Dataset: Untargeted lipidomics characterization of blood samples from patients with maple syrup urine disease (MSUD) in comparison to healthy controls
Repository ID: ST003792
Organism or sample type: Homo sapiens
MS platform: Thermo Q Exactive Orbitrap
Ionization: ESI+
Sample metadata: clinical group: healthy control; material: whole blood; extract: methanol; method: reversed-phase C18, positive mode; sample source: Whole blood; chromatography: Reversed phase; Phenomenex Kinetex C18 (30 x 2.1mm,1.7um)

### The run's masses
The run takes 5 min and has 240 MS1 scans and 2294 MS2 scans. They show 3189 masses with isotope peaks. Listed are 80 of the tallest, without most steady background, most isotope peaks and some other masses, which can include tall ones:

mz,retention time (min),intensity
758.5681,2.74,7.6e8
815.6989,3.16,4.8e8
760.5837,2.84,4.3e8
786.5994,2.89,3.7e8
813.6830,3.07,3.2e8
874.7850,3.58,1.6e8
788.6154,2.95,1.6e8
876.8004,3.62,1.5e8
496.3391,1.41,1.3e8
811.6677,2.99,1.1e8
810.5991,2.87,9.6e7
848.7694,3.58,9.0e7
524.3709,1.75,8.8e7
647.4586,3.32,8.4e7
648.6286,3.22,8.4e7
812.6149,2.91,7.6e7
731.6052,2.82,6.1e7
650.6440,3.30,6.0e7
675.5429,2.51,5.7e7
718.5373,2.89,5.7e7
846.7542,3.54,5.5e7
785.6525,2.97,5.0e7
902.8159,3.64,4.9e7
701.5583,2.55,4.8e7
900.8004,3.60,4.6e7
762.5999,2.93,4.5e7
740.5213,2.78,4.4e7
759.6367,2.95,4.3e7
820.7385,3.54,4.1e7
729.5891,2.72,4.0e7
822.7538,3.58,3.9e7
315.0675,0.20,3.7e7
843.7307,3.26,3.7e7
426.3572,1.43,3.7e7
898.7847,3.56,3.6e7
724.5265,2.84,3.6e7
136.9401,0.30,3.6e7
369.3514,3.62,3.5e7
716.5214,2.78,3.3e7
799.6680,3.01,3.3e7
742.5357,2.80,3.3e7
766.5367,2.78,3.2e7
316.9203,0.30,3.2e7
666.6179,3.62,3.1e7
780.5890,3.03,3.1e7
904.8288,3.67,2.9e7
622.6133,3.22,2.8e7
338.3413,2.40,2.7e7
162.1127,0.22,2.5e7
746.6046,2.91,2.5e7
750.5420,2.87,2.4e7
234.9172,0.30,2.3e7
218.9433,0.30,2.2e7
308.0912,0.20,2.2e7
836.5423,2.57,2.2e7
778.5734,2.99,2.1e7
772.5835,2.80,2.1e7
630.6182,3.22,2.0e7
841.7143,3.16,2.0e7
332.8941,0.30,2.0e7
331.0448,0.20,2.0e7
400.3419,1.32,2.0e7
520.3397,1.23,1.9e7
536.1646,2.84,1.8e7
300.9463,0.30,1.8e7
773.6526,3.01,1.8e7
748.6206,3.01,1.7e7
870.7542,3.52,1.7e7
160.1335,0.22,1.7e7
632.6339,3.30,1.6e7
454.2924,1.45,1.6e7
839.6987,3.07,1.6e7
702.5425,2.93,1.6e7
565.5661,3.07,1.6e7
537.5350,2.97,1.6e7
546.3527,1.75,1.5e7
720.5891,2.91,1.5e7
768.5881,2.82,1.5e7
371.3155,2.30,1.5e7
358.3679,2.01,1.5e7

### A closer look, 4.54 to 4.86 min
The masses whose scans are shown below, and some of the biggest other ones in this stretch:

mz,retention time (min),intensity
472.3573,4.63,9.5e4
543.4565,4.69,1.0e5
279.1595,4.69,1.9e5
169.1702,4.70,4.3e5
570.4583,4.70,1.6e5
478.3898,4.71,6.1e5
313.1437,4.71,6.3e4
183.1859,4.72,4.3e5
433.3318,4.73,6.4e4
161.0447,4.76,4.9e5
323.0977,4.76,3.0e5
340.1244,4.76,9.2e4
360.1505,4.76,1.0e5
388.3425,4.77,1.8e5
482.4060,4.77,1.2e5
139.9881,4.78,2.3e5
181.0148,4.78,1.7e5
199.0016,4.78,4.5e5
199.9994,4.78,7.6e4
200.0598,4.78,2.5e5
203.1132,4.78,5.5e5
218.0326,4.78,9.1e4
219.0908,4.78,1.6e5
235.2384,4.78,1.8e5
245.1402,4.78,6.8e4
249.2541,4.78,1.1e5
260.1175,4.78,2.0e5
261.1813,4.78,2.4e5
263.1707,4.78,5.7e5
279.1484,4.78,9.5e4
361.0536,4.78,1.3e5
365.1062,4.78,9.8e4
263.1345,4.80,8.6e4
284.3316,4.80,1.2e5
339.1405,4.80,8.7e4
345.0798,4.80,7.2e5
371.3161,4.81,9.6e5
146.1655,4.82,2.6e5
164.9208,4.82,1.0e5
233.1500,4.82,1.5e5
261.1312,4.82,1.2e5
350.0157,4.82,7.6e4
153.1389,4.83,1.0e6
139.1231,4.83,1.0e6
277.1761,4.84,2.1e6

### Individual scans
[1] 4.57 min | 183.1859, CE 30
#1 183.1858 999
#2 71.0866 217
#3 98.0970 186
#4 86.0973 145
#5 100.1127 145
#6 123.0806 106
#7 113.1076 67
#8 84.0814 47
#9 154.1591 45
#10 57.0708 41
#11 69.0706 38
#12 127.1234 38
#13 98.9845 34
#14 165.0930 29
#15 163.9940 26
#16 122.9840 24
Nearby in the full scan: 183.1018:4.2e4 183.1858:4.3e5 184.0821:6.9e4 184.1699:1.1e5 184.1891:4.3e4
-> Composition C11H23N2+; not identified further.
Candidates for C11H22N2 [M+H]+, with the chance of each: N,N'-dipentylmethanediimine, CCCCCN=C=NCCCCC 0.10; something else 0.90
Peak formulas, by exact mass: 183.1858 precursor; 154.1591 C10H20N+ (CH3N lost); 127.1234 C7H15N2+ (C4H8 lost); 113.1076 C6H13N2+ (C5H10 lost); 100.1127 C6H14N+ (C5H9N lost); 98.0970 C6H12N+ (C5H11N lost); 86.0973 C5H12N+ (C6H11N lost); 84.0814 C5H10N+ (C6H13N lost); 71.0866 C5H11+; 69.0706 C5H9+; 57.0708 C4H9+

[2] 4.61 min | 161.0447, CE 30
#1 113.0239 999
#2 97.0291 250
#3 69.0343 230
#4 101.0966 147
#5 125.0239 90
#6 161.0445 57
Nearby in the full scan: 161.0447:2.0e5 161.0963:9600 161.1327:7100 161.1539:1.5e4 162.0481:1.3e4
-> Tentative composition C6H9O5+.
Candidates for C6H8O5 [M+H]+, with the chance of each: 2-(1,2-dihydroxyethyl)-4-hydroxy-2H-furan-5-one, O=C1OC(C(O)CO)C=C1O 0.13; 2-[(1S)-1,2-dihydroxyethyl]-3-hydroxy-2H-furan-5-one, O=C1C=C(O)C(C(O)CO)O1 0.05; something else 0.82
Peak formulas, by exact mass: 161.0445 precursor; 125.0239 C6H5O3+ (2 H2O lost); 113.0239 C5H5O3+ (CH4O2 lost); 97.0291 C5H5O2+ (CH2O2 + H2O lost); 69.0343 C4H5O+ (C2H4O4 lost)

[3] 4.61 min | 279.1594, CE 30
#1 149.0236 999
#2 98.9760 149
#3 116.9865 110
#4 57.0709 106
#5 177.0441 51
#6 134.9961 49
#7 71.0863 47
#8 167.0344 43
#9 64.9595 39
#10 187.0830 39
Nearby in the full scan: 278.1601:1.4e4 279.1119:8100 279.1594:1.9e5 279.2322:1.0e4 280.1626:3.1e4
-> Likely formula C16H22O4 ([M+H]+, ion C16H23O4+).
Peak formulas, by exact mass: 167.0344 C8H7O4+; 149.0236 C8H5O3+; 71.0863 C5H11+; 57.0709 C4H9+

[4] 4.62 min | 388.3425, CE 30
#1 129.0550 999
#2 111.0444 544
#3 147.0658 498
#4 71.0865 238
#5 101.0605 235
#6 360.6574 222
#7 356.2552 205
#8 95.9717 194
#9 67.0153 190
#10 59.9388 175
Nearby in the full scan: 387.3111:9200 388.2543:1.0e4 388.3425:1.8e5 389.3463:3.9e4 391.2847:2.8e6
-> [M+NH4]+ of C22H42O4, probably Di(2-ethylhexyl) adipate, CCCCC(CC)COC(=O)CCCCC(=O)OCC(CC)CCCC.
Candidates for C22H42O4 [M+NH4]+, with the chance of each: Di(2-ethylhexyl) adipate, CCCCC(CC)COC(=O)CCCCC(=O)OCC(CC)CCCC 0.89; something else 0.11
Peak formulas, by exact mass: 147.0658 C6H11O4+; 129.0550 C6H9O3+; 111.0444 C6H7O2+; 101.0605 C5H9O2+; 71.0865 C5H11+

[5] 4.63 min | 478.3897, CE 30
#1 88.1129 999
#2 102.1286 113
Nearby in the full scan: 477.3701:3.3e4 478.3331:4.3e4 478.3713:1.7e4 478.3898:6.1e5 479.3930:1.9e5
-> Composition C29H52NO4+; not identified further.
Peak formulas, by exact mass: 102.1286 C6H16N+; 88.1129 C5H14N+

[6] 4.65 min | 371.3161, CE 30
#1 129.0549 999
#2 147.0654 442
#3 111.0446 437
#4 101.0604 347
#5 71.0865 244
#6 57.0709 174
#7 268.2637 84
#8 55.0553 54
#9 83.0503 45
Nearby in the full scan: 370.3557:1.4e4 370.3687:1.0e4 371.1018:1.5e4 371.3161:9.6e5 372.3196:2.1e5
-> C22H42O4, seen as [M+H]+. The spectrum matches Di(2-ethylhexyl) adipate, CCCCC(CC)COC(=O)CCCCC(=O)OCC(CC)CCCC (MSI level 2).
Peak formulas, by exact mass: 147.0654 C6H11O4+; 129.0549 C6H9O3+; 111.0446 C6H7O2+; 101.0604 C5H9O2+; 83.0503 C5H7O+; 71.0865 C5H11+; 57.0709 C4H9+; 55.0553 C4H7+

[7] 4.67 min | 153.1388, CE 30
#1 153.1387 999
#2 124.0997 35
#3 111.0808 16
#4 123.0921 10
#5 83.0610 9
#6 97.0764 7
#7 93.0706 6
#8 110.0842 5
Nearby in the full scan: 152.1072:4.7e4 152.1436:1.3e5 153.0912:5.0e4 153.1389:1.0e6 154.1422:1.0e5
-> Composition C9H17N2+; not identified further.
Peak formulas, by exact mass: 153.1387 precursor; 123.0921 C7H11N2+ (C2H6 lost); 97.0764 C5H9N2+ (C4H8 lost); 93.0706 C7H9+ (C2H8N2 lost); 83.0610 C4H7N2+ (C5H10 lost)

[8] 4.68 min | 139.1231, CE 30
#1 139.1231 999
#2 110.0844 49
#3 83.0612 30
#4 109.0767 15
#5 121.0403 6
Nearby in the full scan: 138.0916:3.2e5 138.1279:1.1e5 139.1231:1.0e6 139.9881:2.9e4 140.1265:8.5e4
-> Likely formula C8H14N2 ([M+H]+, ion C8H15N2+).
Peak formulas, by exact mass: 139.1231 precursor; 109.0767 C6H9N2+ (C2H6 lost); 83.0612 C4H7N2+ (C4H8 lost)

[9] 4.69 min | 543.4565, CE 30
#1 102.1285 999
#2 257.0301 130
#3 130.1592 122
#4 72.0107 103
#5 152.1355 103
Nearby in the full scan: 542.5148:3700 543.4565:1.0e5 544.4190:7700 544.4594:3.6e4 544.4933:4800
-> Tentative composition C27H63N2O8+. This ion alone may not settle the call.
Peak formulas, by exact mass: 130.1592 C8H20N+; 102.1285 C6H16N+

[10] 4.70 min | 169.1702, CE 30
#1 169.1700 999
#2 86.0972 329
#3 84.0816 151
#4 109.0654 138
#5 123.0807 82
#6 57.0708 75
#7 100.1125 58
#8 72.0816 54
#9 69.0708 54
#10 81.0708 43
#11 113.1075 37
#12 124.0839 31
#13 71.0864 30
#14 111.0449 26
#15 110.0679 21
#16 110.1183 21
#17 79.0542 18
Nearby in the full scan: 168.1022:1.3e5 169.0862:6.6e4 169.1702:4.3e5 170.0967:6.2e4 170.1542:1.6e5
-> Likely formula C10H20N2 ([M+H]+, ion C10H21N2+).
Peak formulas, by exact mass: 169.1700 precursor; 113.1075 C6H13N2+ (C4H8 lost); 100.1125 C6H14N+ (C4H7N lost); 86.0972 C5H12N+ (C5H9N lost); 84.0816 C5H10N+ (C5H11N lost); 81.0708 C6H9+ (C4H12N2 lost); 79.0542 C6H7+; 72.0816 C4H10N+ (C6H11N lost); 71.0864 C5H11+ (C5H10N2 lost); 69.0708 C5H9+; 57.0708 C4H9+

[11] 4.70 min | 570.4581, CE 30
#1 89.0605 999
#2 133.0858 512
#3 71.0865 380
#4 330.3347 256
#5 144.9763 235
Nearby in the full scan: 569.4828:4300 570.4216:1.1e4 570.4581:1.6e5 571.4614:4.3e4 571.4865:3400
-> Tentative composition C29H64NO9+.
Candidates for C29H60O9 [M+NH4]+, with the chance of each: CCCCCCCCCCCCCOCCOCCOCCOCCOCCOCCOCCOCCO 0.07; CCCCCCCCOCCOCCOCCOCCOCCOCCOCCOCCOCCCCC 0.03; something else 0.90
Peak formulas, by exact mass: 133.0858 C6H13O3+; 89.0605 C4H9O2+; 71.0865 C5H11+

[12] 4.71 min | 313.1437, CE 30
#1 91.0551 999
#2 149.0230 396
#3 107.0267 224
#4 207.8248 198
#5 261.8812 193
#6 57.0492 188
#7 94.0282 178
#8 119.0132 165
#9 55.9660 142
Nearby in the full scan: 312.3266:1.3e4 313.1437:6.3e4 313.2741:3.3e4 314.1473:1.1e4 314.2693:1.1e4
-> Tentatively Benzyl butyl phthalate, CCCCOC(=O)c1ccccc1C(=O)OCc1ccccc1 or a related isomer (C19H20O4, [M+H]+).

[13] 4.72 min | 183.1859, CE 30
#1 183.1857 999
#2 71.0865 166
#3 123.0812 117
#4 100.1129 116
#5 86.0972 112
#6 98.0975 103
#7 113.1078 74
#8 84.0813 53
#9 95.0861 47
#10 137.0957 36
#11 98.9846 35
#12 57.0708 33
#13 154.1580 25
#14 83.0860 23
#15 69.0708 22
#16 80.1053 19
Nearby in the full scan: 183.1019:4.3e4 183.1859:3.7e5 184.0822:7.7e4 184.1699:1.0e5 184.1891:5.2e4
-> Composition C11H23N2+; not identified further.
Candidates for C11H22N2 [M+H]+, with the chance of each: N,N'-dipentylmethanediimine, CCCCCN=C=NCCCCC 0.10; something else 0.90
Peak formulas, by exact mass: 183.1857 precursor; 113.1078 C6H13N2+ (C5H10 lost); 100.1129 C6H14N+ (C5H9N lost); 98.0975 C6H12N+ (C5H11N lost); 95.0861 C7H11+ (C4H12N2 lost); 86.0972 C5H12N+ (C6H11N lost); 84.0813 C5H10N+ (C6H13N lost); 83.0860 C6H11+; 71.0865 C5H11+; 69.0708 C5H9+; 57.0708 C4H9+

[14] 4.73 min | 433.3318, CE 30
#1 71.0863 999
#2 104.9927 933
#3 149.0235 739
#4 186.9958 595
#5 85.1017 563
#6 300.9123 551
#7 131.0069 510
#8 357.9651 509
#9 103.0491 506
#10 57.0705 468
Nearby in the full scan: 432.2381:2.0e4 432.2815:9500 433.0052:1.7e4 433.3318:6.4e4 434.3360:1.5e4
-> Tentative composition C27H45O4+. This scan alone may not settle the call. Much of the strong signal is not assigned to this ion.

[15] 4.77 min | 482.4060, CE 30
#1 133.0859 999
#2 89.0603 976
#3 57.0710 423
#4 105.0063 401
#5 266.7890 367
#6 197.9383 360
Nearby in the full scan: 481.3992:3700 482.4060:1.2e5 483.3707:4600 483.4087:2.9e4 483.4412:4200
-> Composition C25H56NO7+; not identified further.
Peak formulas, by exact mass: 57.0710 C4H9+

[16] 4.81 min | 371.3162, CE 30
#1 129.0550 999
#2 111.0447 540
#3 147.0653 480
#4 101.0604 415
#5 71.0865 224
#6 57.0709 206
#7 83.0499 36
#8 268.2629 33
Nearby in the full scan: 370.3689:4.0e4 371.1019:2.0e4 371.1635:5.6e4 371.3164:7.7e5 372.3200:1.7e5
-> [M+H]+, C22H42O4, CCCCC(CC)COC(=O)CCCCC(=O)OCC(CC)CCCC, Di(2-ethylhexyl) adipate [level 2].
Peak formulas, by exact mass: 147.0653 C6H11O4+; 129.0550 C6H9O3+; 111.0447 C6H7O2+; 101.0604 C5H9O2+; 83.0499 C5H7O+; 71.0865 C5H11+; 57.0709 C4H9+

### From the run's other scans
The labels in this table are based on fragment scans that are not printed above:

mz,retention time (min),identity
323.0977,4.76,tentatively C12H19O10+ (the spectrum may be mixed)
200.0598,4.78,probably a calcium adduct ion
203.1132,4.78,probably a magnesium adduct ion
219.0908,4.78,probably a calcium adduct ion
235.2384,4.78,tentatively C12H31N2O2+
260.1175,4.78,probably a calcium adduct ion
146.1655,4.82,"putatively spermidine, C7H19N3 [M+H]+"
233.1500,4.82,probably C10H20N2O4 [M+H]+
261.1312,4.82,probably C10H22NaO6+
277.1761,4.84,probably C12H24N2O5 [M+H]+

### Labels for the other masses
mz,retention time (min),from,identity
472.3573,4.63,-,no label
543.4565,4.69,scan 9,tentatively C27H63N2O8+
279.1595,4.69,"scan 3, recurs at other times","probably C16H22O4 [M+H]+ (perhaps background, or a peak's tail)"
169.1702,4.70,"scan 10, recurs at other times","probably C10H20N2 [M+H]+ (perhaps background, or a peak's tail)"
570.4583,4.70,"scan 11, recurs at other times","tentatively C29H64NO9+ (perhaps background, or a peak's tail)"
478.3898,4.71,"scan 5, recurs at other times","C29H52NO4+ (perhaps background, or a peak's tail)"
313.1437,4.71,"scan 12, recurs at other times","tentatively Benzyl butyl phthalate or an isomer, C19H20O4 [M+H]+, usually a lab contaminant (perhaps background, or a peak's tail)"
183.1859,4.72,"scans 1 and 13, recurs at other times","C11H23N2+ (perhaps background, or a peak's tail)"
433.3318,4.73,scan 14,tentatively C27H45O4+ (the spectrum may be mixed)
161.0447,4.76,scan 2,tentatively C6H9O5+
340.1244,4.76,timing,probably [M+NH4]+ of the molecule that gives 323.0977 (tentatively C12H18O10)
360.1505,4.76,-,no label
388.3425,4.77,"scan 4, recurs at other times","likely Di(2-ethylhexyl) adipate, C22H42O4 [M+NH4]+, usually a lab contaminant (perhaps background, or a peak's tail)"
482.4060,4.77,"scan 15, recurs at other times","C25H56NO7+ (perhaps background, or a peak's tail)"
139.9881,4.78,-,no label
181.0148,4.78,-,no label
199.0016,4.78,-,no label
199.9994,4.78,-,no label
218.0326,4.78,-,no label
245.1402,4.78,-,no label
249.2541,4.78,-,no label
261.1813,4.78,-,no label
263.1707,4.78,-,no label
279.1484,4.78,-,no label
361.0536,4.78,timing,probably [M+K]+ of the molecule that gives 323.0977 (tentatively C12H18O10)
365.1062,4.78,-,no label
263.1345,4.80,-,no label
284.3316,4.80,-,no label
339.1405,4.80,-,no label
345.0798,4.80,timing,probably [M+Na]+ of the molecule that gives 323.0977 (tentatively C12H18O10)
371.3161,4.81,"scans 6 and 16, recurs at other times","putatively Di(2-ethylhexyl) adipate, C22H42O4 [M+H]+, usually a lab contaminant (perhaps background, or a peak's tail)"
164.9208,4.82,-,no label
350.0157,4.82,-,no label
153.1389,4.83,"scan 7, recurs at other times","C9H17N2+ (perhaps background, or a peak's tail)"
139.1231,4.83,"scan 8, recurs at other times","probably C8H14N2 [M+H]+ (perhaps background, or a peak's tail)"

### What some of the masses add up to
- At 4.76 min, 4 masses probably come from one molecule, C12H18O10: 323.0977 [M+H]+, 345.0798 [M+Na]+, 340.1244 [M+NH4]+ and 361.0536 [M+K]+.